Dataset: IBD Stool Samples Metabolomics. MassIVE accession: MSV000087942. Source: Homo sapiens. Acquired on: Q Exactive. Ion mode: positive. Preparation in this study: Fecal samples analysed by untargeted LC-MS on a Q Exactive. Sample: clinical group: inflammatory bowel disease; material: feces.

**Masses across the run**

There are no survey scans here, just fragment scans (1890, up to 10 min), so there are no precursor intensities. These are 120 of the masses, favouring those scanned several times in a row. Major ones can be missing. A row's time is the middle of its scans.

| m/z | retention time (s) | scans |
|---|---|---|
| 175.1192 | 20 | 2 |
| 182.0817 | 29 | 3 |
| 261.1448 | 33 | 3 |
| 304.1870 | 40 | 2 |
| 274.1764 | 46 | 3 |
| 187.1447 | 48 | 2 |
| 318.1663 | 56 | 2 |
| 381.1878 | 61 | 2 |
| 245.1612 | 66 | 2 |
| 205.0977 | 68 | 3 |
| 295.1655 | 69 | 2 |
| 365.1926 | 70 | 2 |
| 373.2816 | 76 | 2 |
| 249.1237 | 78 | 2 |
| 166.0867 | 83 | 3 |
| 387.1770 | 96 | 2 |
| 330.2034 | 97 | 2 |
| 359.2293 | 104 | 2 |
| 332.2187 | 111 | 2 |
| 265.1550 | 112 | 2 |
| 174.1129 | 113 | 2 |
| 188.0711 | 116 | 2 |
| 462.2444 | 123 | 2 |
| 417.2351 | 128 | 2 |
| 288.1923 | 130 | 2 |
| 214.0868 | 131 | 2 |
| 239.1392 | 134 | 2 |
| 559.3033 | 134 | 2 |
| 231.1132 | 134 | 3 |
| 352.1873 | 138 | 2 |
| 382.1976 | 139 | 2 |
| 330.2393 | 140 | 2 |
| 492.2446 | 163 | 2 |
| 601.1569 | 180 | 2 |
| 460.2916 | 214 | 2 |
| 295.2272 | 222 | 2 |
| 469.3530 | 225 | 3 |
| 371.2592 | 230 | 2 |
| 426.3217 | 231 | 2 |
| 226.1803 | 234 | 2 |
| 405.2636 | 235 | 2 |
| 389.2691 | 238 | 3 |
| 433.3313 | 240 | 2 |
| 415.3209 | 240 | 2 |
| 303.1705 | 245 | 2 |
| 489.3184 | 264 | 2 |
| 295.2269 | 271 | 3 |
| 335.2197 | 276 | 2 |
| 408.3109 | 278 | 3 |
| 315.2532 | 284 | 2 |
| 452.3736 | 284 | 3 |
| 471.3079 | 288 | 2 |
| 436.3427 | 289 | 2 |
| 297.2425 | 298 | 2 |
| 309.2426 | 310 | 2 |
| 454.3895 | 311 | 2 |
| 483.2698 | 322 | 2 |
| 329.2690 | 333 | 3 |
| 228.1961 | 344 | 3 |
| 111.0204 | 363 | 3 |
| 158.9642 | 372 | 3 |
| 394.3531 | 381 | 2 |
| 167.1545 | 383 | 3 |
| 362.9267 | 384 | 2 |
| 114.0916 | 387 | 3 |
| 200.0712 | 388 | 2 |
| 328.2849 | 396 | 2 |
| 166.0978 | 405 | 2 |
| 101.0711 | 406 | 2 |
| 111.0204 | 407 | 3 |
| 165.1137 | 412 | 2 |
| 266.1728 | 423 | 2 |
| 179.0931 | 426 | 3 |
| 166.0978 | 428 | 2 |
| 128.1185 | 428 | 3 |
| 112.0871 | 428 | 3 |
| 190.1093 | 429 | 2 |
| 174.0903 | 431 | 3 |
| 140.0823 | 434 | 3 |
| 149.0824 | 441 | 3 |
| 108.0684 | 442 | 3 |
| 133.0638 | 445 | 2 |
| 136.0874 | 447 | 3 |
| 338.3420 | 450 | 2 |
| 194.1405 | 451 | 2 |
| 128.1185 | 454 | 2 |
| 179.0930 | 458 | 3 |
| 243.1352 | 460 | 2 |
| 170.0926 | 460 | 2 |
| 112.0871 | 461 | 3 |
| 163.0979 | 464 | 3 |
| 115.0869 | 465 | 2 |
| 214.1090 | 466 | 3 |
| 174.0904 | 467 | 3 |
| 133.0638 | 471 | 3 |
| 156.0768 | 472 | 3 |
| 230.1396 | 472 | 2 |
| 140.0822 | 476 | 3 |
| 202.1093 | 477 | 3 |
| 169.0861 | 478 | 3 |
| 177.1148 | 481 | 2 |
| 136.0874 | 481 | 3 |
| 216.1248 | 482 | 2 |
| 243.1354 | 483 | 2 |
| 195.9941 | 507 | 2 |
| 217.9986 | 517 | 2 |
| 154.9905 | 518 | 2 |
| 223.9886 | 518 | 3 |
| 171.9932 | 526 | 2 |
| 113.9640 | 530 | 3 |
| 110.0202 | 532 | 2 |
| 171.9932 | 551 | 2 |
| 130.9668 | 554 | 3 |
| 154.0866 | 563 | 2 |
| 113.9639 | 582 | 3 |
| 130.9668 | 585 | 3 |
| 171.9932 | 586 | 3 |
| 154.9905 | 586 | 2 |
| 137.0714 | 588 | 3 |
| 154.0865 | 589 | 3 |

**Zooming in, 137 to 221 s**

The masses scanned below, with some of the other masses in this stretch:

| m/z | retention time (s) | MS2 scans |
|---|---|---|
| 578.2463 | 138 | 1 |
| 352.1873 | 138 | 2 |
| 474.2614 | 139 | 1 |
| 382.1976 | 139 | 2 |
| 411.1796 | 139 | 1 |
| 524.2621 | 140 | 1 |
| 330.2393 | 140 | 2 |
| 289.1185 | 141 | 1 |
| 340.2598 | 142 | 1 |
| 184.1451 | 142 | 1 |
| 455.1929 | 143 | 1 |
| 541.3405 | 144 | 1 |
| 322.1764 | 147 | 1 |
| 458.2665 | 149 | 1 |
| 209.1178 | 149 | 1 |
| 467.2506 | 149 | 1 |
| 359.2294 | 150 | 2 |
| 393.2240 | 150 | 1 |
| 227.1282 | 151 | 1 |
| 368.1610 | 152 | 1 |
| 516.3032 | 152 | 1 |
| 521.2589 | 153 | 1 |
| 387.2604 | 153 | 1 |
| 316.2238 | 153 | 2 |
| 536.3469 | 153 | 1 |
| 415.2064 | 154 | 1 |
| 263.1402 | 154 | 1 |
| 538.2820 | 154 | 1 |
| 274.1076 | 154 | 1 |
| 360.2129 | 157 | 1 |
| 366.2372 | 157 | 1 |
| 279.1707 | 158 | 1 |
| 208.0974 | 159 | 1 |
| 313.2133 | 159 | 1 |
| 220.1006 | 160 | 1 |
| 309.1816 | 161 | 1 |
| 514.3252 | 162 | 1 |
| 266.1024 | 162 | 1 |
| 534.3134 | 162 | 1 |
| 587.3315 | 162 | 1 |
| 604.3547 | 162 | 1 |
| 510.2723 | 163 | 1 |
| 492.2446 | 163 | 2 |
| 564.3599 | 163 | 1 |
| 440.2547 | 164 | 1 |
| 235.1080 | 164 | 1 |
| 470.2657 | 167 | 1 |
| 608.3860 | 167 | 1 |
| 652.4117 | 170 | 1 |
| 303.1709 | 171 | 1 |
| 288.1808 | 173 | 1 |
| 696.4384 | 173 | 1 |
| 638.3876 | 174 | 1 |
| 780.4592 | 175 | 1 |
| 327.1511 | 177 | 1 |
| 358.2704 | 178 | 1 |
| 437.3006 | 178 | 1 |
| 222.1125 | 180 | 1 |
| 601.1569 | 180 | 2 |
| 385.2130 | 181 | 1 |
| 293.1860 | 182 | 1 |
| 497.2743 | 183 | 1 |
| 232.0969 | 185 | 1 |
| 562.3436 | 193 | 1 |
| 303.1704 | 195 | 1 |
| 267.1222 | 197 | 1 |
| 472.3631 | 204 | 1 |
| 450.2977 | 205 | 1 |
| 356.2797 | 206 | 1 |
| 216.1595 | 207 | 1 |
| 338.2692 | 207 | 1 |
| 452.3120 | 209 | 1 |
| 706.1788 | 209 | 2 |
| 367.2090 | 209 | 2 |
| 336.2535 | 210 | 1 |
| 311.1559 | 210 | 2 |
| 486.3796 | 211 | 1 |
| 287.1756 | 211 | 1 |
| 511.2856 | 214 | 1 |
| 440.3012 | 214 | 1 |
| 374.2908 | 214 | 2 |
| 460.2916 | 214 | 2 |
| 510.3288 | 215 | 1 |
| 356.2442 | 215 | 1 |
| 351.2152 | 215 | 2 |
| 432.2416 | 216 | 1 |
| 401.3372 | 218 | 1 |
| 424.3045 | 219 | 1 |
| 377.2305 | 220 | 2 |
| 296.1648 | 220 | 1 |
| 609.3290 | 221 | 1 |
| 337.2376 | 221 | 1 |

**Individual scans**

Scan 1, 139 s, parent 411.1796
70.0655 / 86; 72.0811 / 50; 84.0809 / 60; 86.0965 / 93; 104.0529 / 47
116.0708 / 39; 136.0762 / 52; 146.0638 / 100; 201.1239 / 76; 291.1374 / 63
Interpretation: Fragments with one fitting formula: 136.0762 C8H10NO+, 116.0708 C5H10NO2+, 86.0965 C5H12N+, 84.0809 C5H10N+, 72.0811 C4H10N+, 70.0655 C4H8N+. Commonly read as 136.0762 (tyrosine immonium), 86.0965 (leucine or isoleucine immonium), 84.0809 (lysine or pipecolate immonium), though other structures fit. Tentative formulas, best first: C16H31N2O8S+, score 0.10. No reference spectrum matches.

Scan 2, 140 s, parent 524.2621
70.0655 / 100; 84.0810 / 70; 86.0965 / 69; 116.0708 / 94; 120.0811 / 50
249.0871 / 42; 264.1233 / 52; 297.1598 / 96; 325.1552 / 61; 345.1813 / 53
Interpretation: Likely formula C25H37N3O9 ([M+H]+, ion C25H38N3O9+). Confidence 0.74.
Peaks:
- m/z 70.0655 C4H8N+
- m/z 84.0810 C5H10N+
- m/z 86.0965 C5H12N+
- m/z 116.0708 C5H10NO2+
- m/z 120.0811 C8H10N+
- m/z 249.0871 C12H13N2O4+
- m/z 264.1233 C14H18NO4+
- m/z 297.1598 C18H21N2O2+
- m/z 345.1813 C19H25N2O4+ (C6H13NO5 lost)
Ranked candidates for C25H37N3O9 [M+H]+:
- CC(C)C(NC(=O)C(Cc1ccccc1)NCC(=O)C(O)C(O)C(O)CO)C(=O)N1CCCC1C(=O)O (in silico): 0.15
- something else: 0.85

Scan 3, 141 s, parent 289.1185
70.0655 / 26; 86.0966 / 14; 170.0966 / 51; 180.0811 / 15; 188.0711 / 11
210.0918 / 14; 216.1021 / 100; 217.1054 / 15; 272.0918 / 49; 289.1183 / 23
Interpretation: Likely formula C15H16N2O4 ([M+H]+, ion C15H17N2O4+). Confidence 0.96. Class: Harmala alkaloids.
Peaks:
- m/z 70.0655 C4H8N+
- m/z 86.0966 C5H12N+
- m/z 170.0966 C12H12N+ (C3H5NO4 lost)
- m/z 180.0811 C13H10N+ (C2H7NO4 lost)
- m/z 188.0711 C11H10NO2+ (C4H7NO2 lost)
- m/z 210.0918 C14H12NO+ (CH5NO3 lost)
- m/z 216.1021 C13H14NO2+ (C2H3NO2 lost)
- m/z 272.0918 C15H14NO4+ (NH3 lost)
- m/z 289.1183 precursor
Ranked candidates for C15H16N2O4 [M+H]+:
- O=C(O)CCC1NC(C(=O)O)Cc2c1[nH]c1ccccc21: 0.50
- O=C(O)CCC1(C(=O)O)NCCc2c1[nH]c1ccccc21: 0.05
- something else: 0.45

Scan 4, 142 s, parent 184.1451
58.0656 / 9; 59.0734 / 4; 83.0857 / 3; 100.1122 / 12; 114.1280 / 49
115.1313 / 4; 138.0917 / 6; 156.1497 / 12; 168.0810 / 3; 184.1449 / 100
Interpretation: Tentative composition C9H18N3O+. Confidence 0.53.
Peaks:
- m/z 58.0656 C3H8N+ (C6H10N2O lost)
- m/z 83.0857 C6H11+ (C3H7N3O lost)
- m/z 100.1122 C6H14N+ (C3H4N2O lost)
- m/z 114.1280 C7H16N+ (C2H2N2O lost)
- m/z 138.0917 C8H12NO+ (CH6N2 lost)
- m/z 156.1497 C8H18N3+ (CO lost)
- m/z 184.1449 precursor
Ranked candidates for C9H17N3O [M+H]+:
- CCCCCC1C(=O)N=C(N)N1C (in silico): 0.12
- something else: 0.88

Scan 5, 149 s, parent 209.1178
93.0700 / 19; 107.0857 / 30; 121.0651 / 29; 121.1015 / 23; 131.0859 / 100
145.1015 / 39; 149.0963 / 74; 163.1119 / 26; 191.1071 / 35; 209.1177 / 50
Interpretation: The ion is best explained as C12H17O3+.
Peaks:
- m/z 93.0700 C7H9+ (C5H8O3 lost)
- m/z 107.0857 C8H11+ (C4H6O3 lost)
- m/z 121.0651 C8H9O+ (C4H8O2 lost)
- m/z 121.1015 C9H13+ (C3H4O3 lost)
- m/z 131.0859 C10H11+ (C2H6O3 lost)
- m/z 145.1015 C11H13+ (CH2O2 + H2O lost)
- m/z 149.0963 C10H13O+ (C2H4O2 lost)
- m/z 163.1119 C11H15O+ (CH2O2 lost)
- m/z 191.1071 C12H15O2+ (H2O lost)
- m/z 209.1177 precursor

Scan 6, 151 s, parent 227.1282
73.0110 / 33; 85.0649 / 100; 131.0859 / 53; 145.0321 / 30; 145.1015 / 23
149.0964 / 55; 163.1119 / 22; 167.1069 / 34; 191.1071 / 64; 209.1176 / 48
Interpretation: Likely 12-hydroxyjasmonic acid, O=C(O)CC1CCC(=O)C1CC=CCCO (C12H18O4, [M+H]+). Confidence 0.85. Class: Fatty Acyls.
Peaks:
- m/z 85.0649 C5H9O+ (C7H10O3 lost)
- m/z 131.0859 C10H11+
- m/z 145.1015 C11H13+
- m/z 149.0964 C10H13O+ (C2H6O3 lost)
- m/z 163.1119 C11H15O+ (CH2O2 + H2O lost)
- m/z 167.1069 C10H15O2+ (C2H4O2 lost)
- m/z 191.1071 C12H15O2+ (2 H2O lost)
- m/z 209.1176 C12H17O3+ (H2O lost)
Ranked candidates for C12H18O4 [M+H]+:
- 12-hydroxyjasmonic acid, O=C(O)CC1CCC(=O)C1CC=CCCO: 0.85
- 5-[2-(5-acetyloxolan-2-yl)ethyl]oxolan-2-one, CC(=O)C1CCC(CCC2CCC(=O)O2)O1: 0.03
- something else: 0.12

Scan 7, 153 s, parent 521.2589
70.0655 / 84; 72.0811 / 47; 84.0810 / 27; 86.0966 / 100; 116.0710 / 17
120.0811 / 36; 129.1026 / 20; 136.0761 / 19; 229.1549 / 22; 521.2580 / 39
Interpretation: Tentative composition C23H38N4NaO8+. Another ion of the same compound would help confirm this. Confidence 0.67.
Peaks:
- m/z 70.0655 C4H8N+
- m/z 72.0811 C4H10N+
- m/z 84.0810 C5H10N+
- m/z 86.0966 C5H12N+
- m/z 116.0710 C5H10NO2+
- m/z 120.0811 C8H10N+
- m/z 129.1026 C6H13N2O+
- m/z 136.0761 C8H10NO+
- m/z 229.1549 C11H21N2O3+
- m/z 521.2580 precursor

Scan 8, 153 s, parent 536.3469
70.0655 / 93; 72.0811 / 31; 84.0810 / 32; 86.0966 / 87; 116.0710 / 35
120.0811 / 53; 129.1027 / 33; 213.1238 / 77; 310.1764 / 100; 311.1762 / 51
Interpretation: Fragments with one fitting formula: 129.1027 C6H13N2O+, 120.0811 C8H10N+, 116.0710 C5H10NO2+, 86.0966 C5H12N+, 84.0810 C5H10N+, 72.0811 C4H10N+, 70.0655 C4H8N+. Commonly read as 120.0811 (phenylalanine immonium), 86.0966 (leucine or isoleucine immonium), 84.0810 (lysine or pipecolate immonium), though other structures fit. Formula: undetermined. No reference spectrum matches.

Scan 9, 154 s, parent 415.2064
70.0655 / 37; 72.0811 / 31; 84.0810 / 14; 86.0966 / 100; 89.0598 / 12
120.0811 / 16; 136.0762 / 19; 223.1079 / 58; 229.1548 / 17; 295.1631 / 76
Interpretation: Fragments with one fitting formula: 136.0762 C8H10NO+, 120.0811 C8H10N+, 89.0598 C4H9O2+, 86.0966 C5H12N+, 84.0810 C5H10N+, 72.0811 C4H10N+, 70.0655 C4H8N+. Commonly read as 136.0762 (tyrosine immonium), 120.0811 (phenylalanine immonium), 86.0966 (leucine or isoleucine immonium), though other structures fit. Formula: undetermined. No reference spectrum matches.

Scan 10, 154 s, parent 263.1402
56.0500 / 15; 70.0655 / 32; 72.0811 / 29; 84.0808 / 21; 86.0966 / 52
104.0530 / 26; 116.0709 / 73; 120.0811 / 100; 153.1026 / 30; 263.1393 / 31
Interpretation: Tentative composition C14H19N2O3+. Possibly formed in the source. Confidence 0.66.
Peaks:
- m/z 56.0500 C3H6N+
- m/z 70.0655 C4H8N+ (C10H11NO3 lost)
- m/z 72.0811 C4H10N+ (C10H9NO3 lost)
- m/z 84.0808 C5H10N+ (C9H9NO3 lost)
- m/z 86.0966 C5H12N+ (C9H7NO3 lost)
- m/z 116.0709 C5H10NO2+ (C9H9NO lost)
- m/z 120.0811 C8H10N+ (C6H9NO3 lost)
- m/z 153.1026 C8H13N2O+ (C6H6O2 lost)
- m/z 263.1393 precursor

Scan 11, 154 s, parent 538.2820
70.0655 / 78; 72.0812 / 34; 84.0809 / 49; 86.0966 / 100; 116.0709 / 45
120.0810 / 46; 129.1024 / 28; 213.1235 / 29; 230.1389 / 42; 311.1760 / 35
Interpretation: Fragments with one fitting formula: 129.1024 C6H13N2O+, 120.0810 C8H10N+, 116.0709 C5H10NO2+, 86.0966 C5H12N+, 84.0809 C5H10N+, 72.0812 C4H10N+, 70.0655 C4H8N+. Commonly read as 120.0810 (phenylalanine immonium), 86.0966 (leucine or isoleucine immonium), 84.0809 (lysine or pipecolate immonium), though other structures fit. Formula: undetermined. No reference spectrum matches.

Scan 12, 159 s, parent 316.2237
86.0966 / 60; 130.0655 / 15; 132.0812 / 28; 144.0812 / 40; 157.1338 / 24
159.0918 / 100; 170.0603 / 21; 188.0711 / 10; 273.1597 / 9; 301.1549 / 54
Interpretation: Tentative composition C15H30N3O4+. Confidence 0.71.
Peaks:
- m/z 86.0966 C5H12N+
- m/z 130.0655 C9H8N+
- m/z 132.0812 C9H10N+
- m/z 144.0812 C10H10N+
- m/z 157.1338 C8H17N2O+ (C7H13NO3 lost)
- m/z 159.0918 C10H11N2+
- m/z 170.0603 C11H8NO+

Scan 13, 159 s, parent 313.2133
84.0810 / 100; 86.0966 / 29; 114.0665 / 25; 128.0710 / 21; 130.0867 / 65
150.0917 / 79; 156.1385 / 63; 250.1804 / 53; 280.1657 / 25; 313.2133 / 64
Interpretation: Tentative formulas, best first: C16H29N2O4+, score 0.72. The first would be C16H28N2O4 as [M+H]+. Under C16H29N2O4+: assigned ions: 250.1804 C15H24NO2+, 156.1385 C9H18NO+, 150.0917 C9H12NO+, 130.0867 C6H12NO2+, 128.0710 C6H10NO2+, 86.0966 C5H12N+, 84.0810 C5H10N+. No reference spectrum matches.

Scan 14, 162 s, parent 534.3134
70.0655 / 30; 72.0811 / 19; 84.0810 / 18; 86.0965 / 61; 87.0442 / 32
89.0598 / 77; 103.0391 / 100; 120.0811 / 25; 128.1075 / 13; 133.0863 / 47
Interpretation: Tentative composition C22H48NO13+. Confidence 0.54.
Peaks:
- m/z 87.0442 C4H7O2+
- m/z 89.0598 C4H9O2+
- m/z 103.0391 C4H7O3+
- m/z 133.0863 C6H13O3+

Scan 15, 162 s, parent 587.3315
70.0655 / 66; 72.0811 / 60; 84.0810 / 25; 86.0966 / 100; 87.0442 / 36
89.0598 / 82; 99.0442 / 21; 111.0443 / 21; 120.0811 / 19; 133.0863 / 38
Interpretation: Fragments with one fitting formula: 133.0863 C6H13O3+, 120.0811 C8H10N+, 111.0443 C6H7O2+, 99.0442 C5H7O2+, 89.0598 C4H9O2+, 87.0442 C4H7O2+, 86.0966 C5H12N+, 84.0810 C5H10N+, 72.0811 C4H10N+, 70.0655 C4H8N+. Commonly read as 133.0863 (polyethylene glycol unit), 120.0811 (phenylalanine immonium), 89.0598 (polyethylene glycol unit), though other structures fit. Formula: undetermined. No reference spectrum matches.

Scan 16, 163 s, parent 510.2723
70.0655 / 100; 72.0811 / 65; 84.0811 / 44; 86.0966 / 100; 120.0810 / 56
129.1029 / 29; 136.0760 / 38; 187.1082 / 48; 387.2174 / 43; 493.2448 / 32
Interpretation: Fragments with one fitting formula: 136.0760 C8H10NO+, 129.1029 C6H13N2O+, 120.0810 C8H10N+, 86.0966 C5H12N+, 84.0811 C5H10N+, 72.0811 C4H10N+, 70.0655 C4H8N+. Commonly read as 136.0760 (tyrosine immonium), 120.0810 (phenylalanine immonium), 86.0966 (leucine or isoleucine immonium), though other structures fit. Tentative formulas, best first: C27H36N5O5+, score 0.31. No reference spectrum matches.

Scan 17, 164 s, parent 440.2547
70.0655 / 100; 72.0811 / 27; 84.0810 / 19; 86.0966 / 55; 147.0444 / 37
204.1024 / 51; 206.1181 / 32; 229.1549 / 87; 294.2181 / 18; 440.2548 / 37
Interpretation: Tentative composition C25H34N3O4+. Confidence 0.69.
Peaks:
- m/z 70.0655 C4H8N+
- m/z 72.0811 C4H10N+
- m/z 84.0810 C5H10N+
- m/z 86.0966 C5H12N+
- m/z 147.0444 C9H7O2+
- m/z 204.1024 C12H14NO2+
- m/z 206.1181 C12H16NO2+
- m/z 229.1549 C11H21N2O3+
- m/z 294.2181 C16H28N3O2+ (C9H6O2 lost)
- m/z 440.2548 precursor

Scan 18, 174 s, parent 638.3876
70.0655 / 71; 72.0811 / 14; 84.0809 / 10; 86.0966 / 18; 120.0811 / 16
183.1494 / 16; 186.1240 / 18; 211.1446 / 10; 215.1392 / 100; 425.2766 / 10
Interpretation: Fragments with one fitting formula: 120.0811 C8H10N+, 86.0966 C5H12N+, 84.0809 C5H10N+, 72.0811 C4H10N+, 70.0655 C4H8N+. Commonly read as 120.0811 (phenylalanine immonium), 86.0966 (leucine or isoleucine immonium), 70.0655 (proline immonium), though other structures fit. Tentative formulas, best first: C29H56N3O12+, score 0.29. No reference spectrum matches.

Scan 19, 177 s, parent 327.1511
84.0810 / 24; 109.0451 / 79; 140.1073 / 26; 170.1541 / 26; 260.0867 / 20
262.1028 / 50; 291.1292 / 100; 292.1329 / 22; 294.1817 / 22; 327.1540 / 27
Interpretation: Likely formula C19H19FN2O2 ([M+H]+, ion C19H20FN2O2+). Confidence 0.86. Class: Benzene and substituted derivatives. This scan alone may not settle the call.
Peaks:
- m/z 84.0810 C5H10N+
- m/z 109.0451 C7H6F+
- m/z 140.1073 C8H14NO+ (C11H6FNO lost)
- m/z 260.0867 C18H11FN+
- m/z 262.1028 C18H13FN+
- m/z 291.1292 C19H16FN2+ (2 H2O lost)
- m/z 327.1540 precursor
Ranked candidates for C19H19FN2O2 [M+H]+:
- N#Cc1ccc2c(c1)COC2(CCCNCO)c1ccc(F)cc1: 0.26
- CN(O)CCCC1(c2ccc(F)cc2)OCc2cc(C#N)ccc21 (in silico): 0.05
- something else: 0.69

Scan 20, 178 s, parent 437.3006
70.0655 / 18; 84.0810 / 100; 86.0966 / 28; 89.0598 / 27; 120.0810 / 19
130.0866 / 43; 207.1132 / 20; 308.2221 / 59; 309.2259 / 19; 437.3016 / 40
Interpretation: Fragments with one fitting formula: 130.0866 C6H12NO2+, 120.0810 C8H10N+, 89.0598 C4H9O2+, 86.0966 C5H12N+, 84.0810 C5H10N+, 70.0655 C4H8N+. Commonly read as 120.0810 (phenylalanine immonium), 89.0598 (polyethylene glycol unit), 86.0966 (leucine or isoleucine immonium), though other structures fit. Tentative formulas, best first: C24H41N2O5+, score 0.27. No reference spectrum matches.

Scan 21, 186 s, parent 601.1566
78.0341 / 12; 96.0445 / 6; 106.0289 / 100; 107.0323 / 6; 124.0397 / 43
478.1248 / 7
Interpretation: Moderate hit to Nicofuranose, O=C(OCC1OC(O)(COC(=O)c2cccnc2)C(OC(=O)c2cccnc2)C1OC(=O)c1cccnc1)c1cccnc1; C30H24N4O10 as [M+H]+. The formula is firmer than the structure. (Organic acids and derivatives > Carboxylic acids and derivatives).
Peaks:
- m/z 78.0341 C5H4N+
- m/z 106.0289 C6H4NO+
- m/z 124.0397 C6H6NO2+
- m/z 478.1248 C24H20N3O8+ (C6H5NO2 lost)

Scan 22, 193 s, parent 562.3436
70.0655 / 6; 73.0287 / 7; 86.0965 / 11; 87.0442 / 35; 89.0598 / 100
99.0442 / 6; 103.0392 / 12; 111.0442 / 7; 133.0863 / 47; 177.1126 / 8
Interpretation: Likely formula C24H48O13 ([M+NH4]+, ion C24H52NO13+). Confidence 0.89.
Peaks:
- m/z 73.0287 C3H5O2+
- m/z 87.0442 C4H7O2+
- m/z 89.0598 C4H9O2+
- m/z 99.0442 C5H7O2+
- m/z 103.0392 C4H7O3+
- m/z 111.0442 C6H7O2+
- m/z 133.0863 C6H13O3+
- m/z 177.1126 C8H17O4+
Ranked candidates for C24H48O13 [M+NH4]+:
- COC(=O)CCOCCOCCOCCOCCOCCOCCOCCOCCOCCOCCO: 0.40
- O=C(O)CCCOCCOCCOCCOCCOCCOCCOCCOCCOCCOCCO (in silico): 0.04
- something else: 0.56

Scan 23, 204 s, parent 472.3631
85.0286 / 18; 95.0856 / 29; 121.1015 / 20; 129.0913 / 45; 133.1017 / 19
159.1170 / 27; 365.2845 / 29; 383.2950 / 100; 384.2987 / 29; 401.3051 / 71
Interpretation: Tentative composition C26H50NO6+. Confidence 0.68.
Peaks:
- m/z 85.0286 C4H5O2+
- m/z 95.0856 C7H11+
- m/z 121.1015 C9H13+
- m/z 129.0913 C7H13O2+
- m/z 133.1017 C10H13+
- m/z 159.1170 C12H15+
- m/z 383.2950 C26H39O2+
- m/z 401.3051 C26H41O3+

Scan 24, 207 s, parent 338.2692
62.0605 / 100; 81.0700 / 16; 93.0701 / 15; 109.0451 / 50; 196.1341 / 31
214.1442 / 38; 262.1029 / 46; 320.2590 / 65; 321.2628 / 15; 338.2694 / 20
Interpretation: A weak lead: NAE 18:3;O, C20H35NO3, [M+H]+. Confidence 0.67.
Peaks:
- m/z 62.0605 C2H8NO+
- m/z 81.0700 C6H9+
- m/z 93.0701 C7H9+
- m/z 196.1341 C11H18NO2+ (C9H18O lost)
- m/z 214.1442 C11H20NO3+ (C9H16 lost)
- m/z 320.2590 C20H34NO2+ (H2O lost)
- m/z 338.2694 precursor

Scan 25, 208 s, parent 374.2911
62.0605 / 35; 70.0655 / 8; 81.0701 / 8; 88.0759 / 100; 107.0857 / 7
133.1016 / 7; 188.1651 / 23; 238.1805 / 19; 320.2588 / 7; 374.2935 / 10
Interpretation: Likely formula C20H39NO5 ([M+H]+, ion C20H40NO5+). This scan alone may not settle the call. Confidence 0.82.
Peaks:
- m/z 62.0605 C2H8NO+
- m/z 70.0655 C4H8N+
- m/z 81.0701 C6H9+
- m/z 88.0759 C4H10NO+
- m/z 107.0857 C8H11+
- m/z 133.1016 C10H13+
- m/z 188.1651 C10H22NO2+ (C10H18O3 lost)
- m/z 320.2588 C20H34NO2+ (3 H2O lost)
- m/z 374.2935 precursor

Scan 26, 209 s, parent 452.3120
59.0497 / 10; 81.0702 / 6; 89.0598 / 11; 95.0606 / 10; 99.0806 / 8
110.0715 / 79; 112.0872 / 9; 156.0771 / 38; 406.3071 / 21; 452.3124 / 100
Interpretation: Likely formula C24H41N3O5 ([M+H]+, ion C24H42N3O5+). Confidence 0.86. Class: Carboxylic acids and derivatives.
Peaks:
- m/z 59.0497 C3H7O+
- m/z 81.0702 C6H9+
- m/z 95.0606 C5H7N2+
- m/z 99.0806 C6H11O+
- m/z 110.0715 C5H8N3+
- m/z 112.0872 C5H10N3+
- m/z 156.0771 C6H10N3O2+
- m/z 406.3071 C23H40N3O3+ (CH2O2 lost)
- m/z 452.3124 precursor
Ranked candidates for C24H41N3O5 [M+H]+:
- O=C(O)CCCCCCCCCCCCCCCCC(=O)NC(Cc1cnc[nH]1)C(=O)O (in silico): 0.12
- O=C(CCCCCCCC1OC1CCCCCCCCO)NC(Cc1cnc[nH]1)C(=O)O (in silico): 0.04
- something else: 0.84

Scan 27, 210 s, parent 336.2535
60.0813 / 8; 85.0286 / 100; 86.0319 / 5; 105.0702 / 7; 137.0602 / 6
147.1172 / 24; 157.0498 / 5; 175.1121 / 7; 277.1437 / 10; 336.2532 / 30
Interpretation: Composition C20H34NO3+; not identified further. Confidence 1.00.
Peaks:
- m/z 60.0813 C3H10N+
- m/z 85.0286 C4H5O2+
- m/z 105.0702 C8H9+
- m/z 137.0602 C8H9O2+ (C12H25NO lost)
- m/z 147.1172 C11H15+ (C9H19NO3 lost)
- m/z 175.1121 C12H15O+ (C8H19NO2 lost)
- m/z 336.2532 precursor

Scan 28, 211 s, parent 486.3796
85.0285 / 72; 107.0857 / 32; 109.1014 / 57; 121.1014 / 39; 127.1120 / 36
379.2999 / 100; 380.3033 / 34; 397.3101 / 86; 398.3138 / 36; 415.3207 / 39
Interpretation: Lipid: CAR 20:1;O2 (C27H51NO6, [M+H]+).
Peaks:
- m/z 85.0285 C4H5O2+
- m/z 107.0857 C8H11+
- m/z 109.1014 C8H13+
- m/z 121.1014 C9H13+
- m/z 127.1120 C8H15O+
- m/z 397.3101 C27H41O2+
- m/z 415.3207 C27H43O3+

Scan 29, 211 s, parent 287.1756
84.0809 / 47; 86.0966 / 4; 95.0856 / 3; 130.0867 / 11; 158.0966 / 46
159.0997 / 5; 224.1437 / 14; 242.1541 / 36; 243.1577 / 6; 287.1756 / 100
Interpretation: Tentative composition C17H23N2O2+. Confidence 0.53.
Peaks:
- m/z 84.0809 C5H10N+
- m/z 86.0966 C5H12N+
- m/z 95.0856 C7H11+ (C10H12N2O2 lost)
- m/z 130.0867 C6H12NO2+ (C11H11N lost)
- m/z 158.0966 C11H12N+ (C6H11NO2 lost)
- m/z 224.1437 C16H18N+ (CH5NO2 lost)
- m/z 242.1541 C16H20NO+ (CH3NO lost)
- m/z 287.1756 precursor

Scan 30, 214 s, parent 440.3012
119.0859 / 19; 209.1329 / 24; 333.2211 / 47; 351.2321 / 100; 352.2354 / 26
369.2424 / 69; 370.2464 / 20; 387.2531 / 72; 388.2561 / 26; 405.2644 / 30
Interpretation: Likely formula C24H38O6 ([M+NH4]+, ion C24H42NO6+). Confidence 0.96. Class: Steroids and steroid derivatives.
Peaks:
- m/z 119.0859 C9H11+
- m/z 209.1329 C16H17+
- m/z 351.2321 C24H31O2+
- m/z 369.2424 C24H33O3+
- m/z 387.2531 C24H35O4+ (2 H2O + NH3 lost)
- m/z 405.2644 C24H37O5+ (H2O + NH3 lost)
Ranked candidates for C24H38O6 [M+NH4]+:
- CC(CCC(=O)O)C1CCC2C3C(=O)C(O)C4CC(O)CCC4(C)C3CC(O)C12C: 0.15
- CC(CCC(=O)O)C1CCC2C3C(O)CC4CC(=O)C(O)CC4(C)C3CC(O)C12C: 0.03
- something else: 0.82

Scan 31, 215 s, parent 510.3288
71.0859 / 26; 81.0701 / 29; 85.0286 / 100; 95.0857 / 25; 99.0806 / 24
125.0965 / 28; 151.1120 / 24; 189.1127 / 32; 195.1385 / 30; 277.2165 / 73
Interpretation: Composition C24H48NO10+; not identified further. Confidence 0.90.
Peaks:
- m/z 71.0859 C5H11+
- m/z 81.0701 C6H9+
- m/z 85.0286 C4H5O2+
- m/z 95.0857 C7H11+
- m/z 99.0806 C6H11O+
- m/z 125.0965 C8H13O+
- m/z 151.1120 C10H15O+
- m/z 189.1127 C9H17O4+
- m/z 195.1385 C12H19O2+
- m/z 277.2165 C18H29O2+

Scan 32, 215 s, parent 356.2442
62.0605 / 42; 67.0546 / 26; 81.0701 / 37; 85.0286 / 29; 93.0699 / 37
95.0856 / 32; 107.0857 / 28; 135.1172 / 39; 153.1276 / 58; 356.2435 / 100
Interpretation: Lipid: CAR 12:2;O (C19H33NO5, [M+H]+).
Peaks:
- m/z 62.0605 C2H8NO+
- m/z 67.0546 C5H7+
- m/z 81.0701 C6H9+
- m/z 85.0286 C4H5O2+
- m/z 93.0699 C7H9+
- m/z 95.0856 C7H11+
- m/z 107.0857 C8H11+
- m/z 135.1172 C10H15+
- m/z 153.1276 C10H17O+
- m/z 356.2435 precursor

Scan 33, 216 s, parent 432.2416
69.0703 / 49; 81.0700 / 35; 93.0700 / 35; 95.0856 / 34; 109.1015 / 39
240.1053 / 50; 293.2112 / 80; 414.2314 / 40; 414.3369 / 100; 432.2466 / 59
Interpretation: Losses from the precursor: H2O to 414.2314. Fragments with one fitting formula: 109.1015 C8H13+, 95.0856 C7H11+, 93.0700 C7H9+, 81.0700 C6H9+, 69.0703 C5H9+. Formula: undetermined. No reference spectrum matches.

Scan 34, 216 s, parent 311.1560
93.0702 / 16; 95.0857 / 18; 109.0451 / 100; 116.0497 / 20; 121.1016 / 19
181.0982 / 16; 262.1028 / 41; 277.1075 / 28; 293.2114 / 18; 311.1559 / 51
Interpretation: C19H19FN2O, seen as [M+H]+; assigned to N-desmethyl-citalopram, CNCCCC1(c2ccc(F)cc2)OCc2cc(C#N)ccc21. Confidence 1.00. Class: Benzene and substituted derivatives.
Peaks:
- m/z 93.0702 C7H9+
- m/z 95.0857 C7H11+
- m/z 109.0451 C7H6F+ fluorobenzyl
- m/z 116.0497 C8H6N+ (C11H14FNO lost)
- m/z 262.1028 C18H13FN+
- m/z 311.1559 precursor
Ranked candidates for C19H19FN2O [M+H]+:
- N-desmethyl-citalopram, CNCCCC1(c2ccc(F)cc2)OCc2cc(C#N)ccc21: 1.00
- something else: 0.00

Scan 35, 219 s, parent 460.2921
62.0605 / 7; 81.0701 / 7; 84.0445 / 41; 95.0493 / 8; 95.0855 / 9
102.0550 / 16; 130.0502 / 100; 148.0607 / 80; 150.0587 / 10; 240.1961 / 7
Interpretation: Likely formula C23H41NO8 ([M+H]+, ion C23H42NO8+). Confidence 0.91. Class: Carboxylic acids and derivatives.
Peaks:
- m/z 62.0605 C2H8NO+
- m/z 81.0701 C6H9+
- m/z 84.0445 C4H6NO+
- m/z 95.0493 C6H7O+
- m/z 95.0855 C7H11+
- m/z 102.0550 C4H8NO2+
- m/z 130.0502 C5H8NO3+
- m/z 148.0607 C5H10NO4+
- m/z 240.1961 C14H26NO2+

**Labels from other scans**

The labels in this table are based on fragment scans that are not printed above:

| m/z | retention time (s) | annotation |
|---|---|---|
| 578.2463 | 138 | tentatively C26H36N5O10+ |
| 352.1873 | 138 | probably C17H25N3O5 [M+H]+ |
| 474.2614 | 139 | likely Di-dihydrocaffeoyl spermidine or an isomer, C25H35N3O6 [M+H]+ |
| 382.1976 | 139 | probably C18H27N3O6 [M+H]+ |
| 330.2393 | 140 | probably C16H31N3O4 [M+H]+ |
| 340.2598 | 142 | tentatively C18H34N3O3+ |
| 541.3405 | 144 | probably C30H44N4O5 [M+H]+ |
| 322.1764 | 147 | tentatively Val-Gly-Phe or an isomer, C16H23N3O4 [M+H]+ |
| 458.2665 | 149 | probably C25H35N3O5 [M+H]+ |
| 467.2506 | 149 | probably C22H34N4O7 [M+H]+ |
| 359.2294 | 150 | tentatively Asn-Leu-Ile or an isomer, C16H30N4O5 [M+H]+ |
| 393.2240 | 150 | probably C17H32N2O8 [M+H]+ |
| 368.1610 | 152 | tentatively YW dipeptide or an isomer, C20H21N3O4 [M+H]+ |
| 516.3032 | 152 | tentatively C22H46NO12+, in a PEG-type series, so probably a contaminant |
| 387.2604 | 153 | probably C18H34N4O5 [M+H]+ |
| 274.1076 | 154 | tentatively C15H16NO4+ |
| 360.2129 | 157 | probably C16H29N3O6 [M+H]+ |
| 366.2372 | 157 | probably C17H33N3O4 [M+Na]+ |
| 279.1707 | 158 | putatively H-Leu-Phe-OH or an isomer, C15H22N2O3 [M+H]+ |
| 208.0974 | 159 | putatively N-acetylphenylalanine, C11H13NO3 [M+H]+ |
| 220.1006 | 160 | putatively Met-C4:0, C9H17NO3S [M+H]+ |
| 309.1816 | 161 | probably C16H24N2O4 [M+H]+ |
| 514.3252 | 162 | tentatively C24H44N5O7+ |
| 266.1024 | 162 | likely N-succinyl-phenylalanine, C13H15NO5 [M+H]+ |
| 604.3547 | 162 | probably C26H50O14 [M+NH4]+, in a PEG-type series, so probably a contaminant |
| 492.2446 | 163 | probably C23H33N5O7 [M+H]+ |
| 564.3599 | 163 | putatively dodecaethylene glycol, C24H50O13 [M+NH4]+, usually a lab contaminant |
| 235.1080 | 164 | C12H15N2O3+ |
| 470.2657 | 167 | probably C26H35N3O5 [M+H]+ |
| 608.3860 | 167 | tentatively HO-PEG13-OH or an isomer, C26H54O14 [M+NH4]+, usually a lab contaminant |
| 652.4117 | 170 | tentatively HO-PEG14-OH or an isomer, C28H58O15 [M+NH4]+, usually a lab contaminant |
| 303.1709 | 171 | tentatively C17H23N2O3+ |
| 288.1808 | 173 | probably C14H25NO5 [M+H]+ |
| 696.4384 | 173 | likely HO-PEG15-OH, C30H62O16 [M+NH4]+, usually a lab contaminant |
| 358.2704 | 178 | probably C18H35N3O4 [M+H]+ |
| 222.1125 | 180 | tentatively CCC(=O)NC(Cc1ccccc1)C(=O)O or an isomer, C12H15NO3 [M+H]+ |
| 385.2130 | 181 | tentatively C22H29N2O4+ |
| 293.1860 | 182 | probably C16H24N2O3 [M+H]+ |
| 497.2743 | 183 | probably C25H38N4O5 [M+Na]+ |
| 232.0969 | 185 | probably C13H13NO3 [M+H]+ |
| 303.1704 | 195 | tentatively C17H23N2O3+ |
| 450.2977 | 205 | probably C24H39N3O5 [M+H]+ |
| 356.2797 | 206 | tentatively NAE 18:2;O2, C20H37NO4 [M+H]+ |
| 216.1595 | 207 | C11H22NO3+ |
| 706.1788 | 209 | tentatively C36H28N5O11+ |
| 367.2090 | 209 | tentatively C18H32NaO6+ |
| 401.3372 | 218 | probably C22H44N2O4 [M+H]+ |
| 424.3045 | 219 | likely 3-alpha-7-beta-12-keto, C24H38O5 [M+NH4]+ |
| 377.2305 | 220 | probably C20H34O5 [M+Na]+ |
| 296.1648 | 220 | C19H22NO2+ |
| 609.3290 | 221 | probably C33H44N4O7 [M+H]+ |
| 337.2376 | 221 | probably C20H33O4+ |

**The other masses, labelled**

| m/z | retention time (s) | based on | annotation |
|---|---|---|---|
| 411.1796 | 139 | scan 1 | unknown |
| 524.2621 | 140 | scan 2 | probably C25H37N3O9 [M+H]+ |
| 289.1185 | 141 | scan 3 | probably C15H16N2O4 [M+H]+ |
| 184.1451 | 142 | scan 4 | tentatively C9H18N3O+ |
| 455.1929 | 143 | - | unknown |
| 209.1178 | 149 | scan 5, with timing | probably [M+H-H2O]+ of the molecule that gives 227.1282 (likely 12-hydroxyjasmonic acid) |
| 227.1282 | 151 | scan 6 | likely 12-hydroxyjasmonic acid, C12H18O4 [M+H]+ |
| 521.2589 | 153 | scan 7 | tentatively C23H38N4NaO8+ |
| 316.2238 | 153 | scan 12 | tentatively C15H30N3O4+ |
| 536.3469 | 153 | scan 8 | unknown |
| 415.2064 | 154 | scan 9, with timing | probably [M+Na]+ of the molecule that gives 393.2240 (C17H32N2O8) |
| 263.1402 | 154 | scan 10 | tentatively C14H19N2O3+ |
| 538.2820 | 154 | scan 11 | unknown |
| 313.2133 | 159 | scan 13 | unknown |
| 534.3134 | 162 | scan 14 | tentatively C22H48NO13+ |
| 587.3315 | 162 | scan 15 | unknown |
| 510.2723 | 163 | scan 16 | unknown |
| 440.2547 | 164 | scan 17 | tentatively C25H34N3O4+ |
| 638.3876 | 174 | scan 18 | unknown |
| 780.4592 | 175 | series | probably a PEG-type polymer or detergent, in a series 44.026 Da apart in neutral mass |
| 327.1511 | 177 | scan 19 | probably C19H19FN2O2 [M+H]+ |
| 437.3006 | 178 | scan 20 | unknown |
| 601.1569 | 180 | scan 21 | tentatively Nicofuranose or an isomer, C30H24N4O10 [M+H]+ |
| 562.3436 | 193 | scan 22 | probably C24H48O13 [M+NH4]+ |
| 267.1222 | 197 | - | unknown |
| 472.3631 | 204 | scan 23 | tentatively C26H50NO6+ |
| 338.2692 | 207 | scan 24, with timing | tentatively NAE 18:3;O, C20H35NO3 [M+H]+, though it may just be [M+H-H2O]+ of the molecule that gives 356.2797 (tentatively NAE 18:2;O2) |
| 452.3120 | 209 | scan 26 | probably C24H41N3O5 [M+H]+ |
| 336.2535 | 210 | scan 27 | C20H34NO3+ |
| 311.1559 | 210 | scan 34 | N-desmethyl-citalopram, C19H19FN2O [M+H]+ |
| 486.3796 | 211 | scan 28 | CAR 20:1;O2, C27H51NO6 [M+H]+ |
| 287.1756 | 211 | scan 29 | tentatively C17H23N2O2+ |
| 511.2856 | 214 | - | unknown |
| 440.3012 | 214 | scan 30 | probably C24H38O6 [M+NH4]+ |
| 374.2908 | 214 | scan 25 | probably C20H39NO5 [M+H]+ |
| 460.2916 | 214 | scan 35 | probably C23H41NO8 [M+H]+ |
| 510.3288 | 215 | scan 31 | C24H48NO10+ |
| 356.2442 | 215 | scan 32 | CAR 12:2;O, C19H33NO5 [M+H]+ |
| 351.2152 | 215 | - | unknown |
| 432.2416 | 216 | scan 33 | unknown |

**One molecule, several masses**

- At 150 s, 2 masses probably come from one molecule, C17H32N2O8: 393.2240 [M+H]+ and 415.2064 [M+Na]+.
- At 151 s, 2 masses probably come from one molecule, likely 12-hydroxyjasmonic acid (C12H18O4): 227.1282 [M+H]+ and 209.1178 [M+H-H2O]+.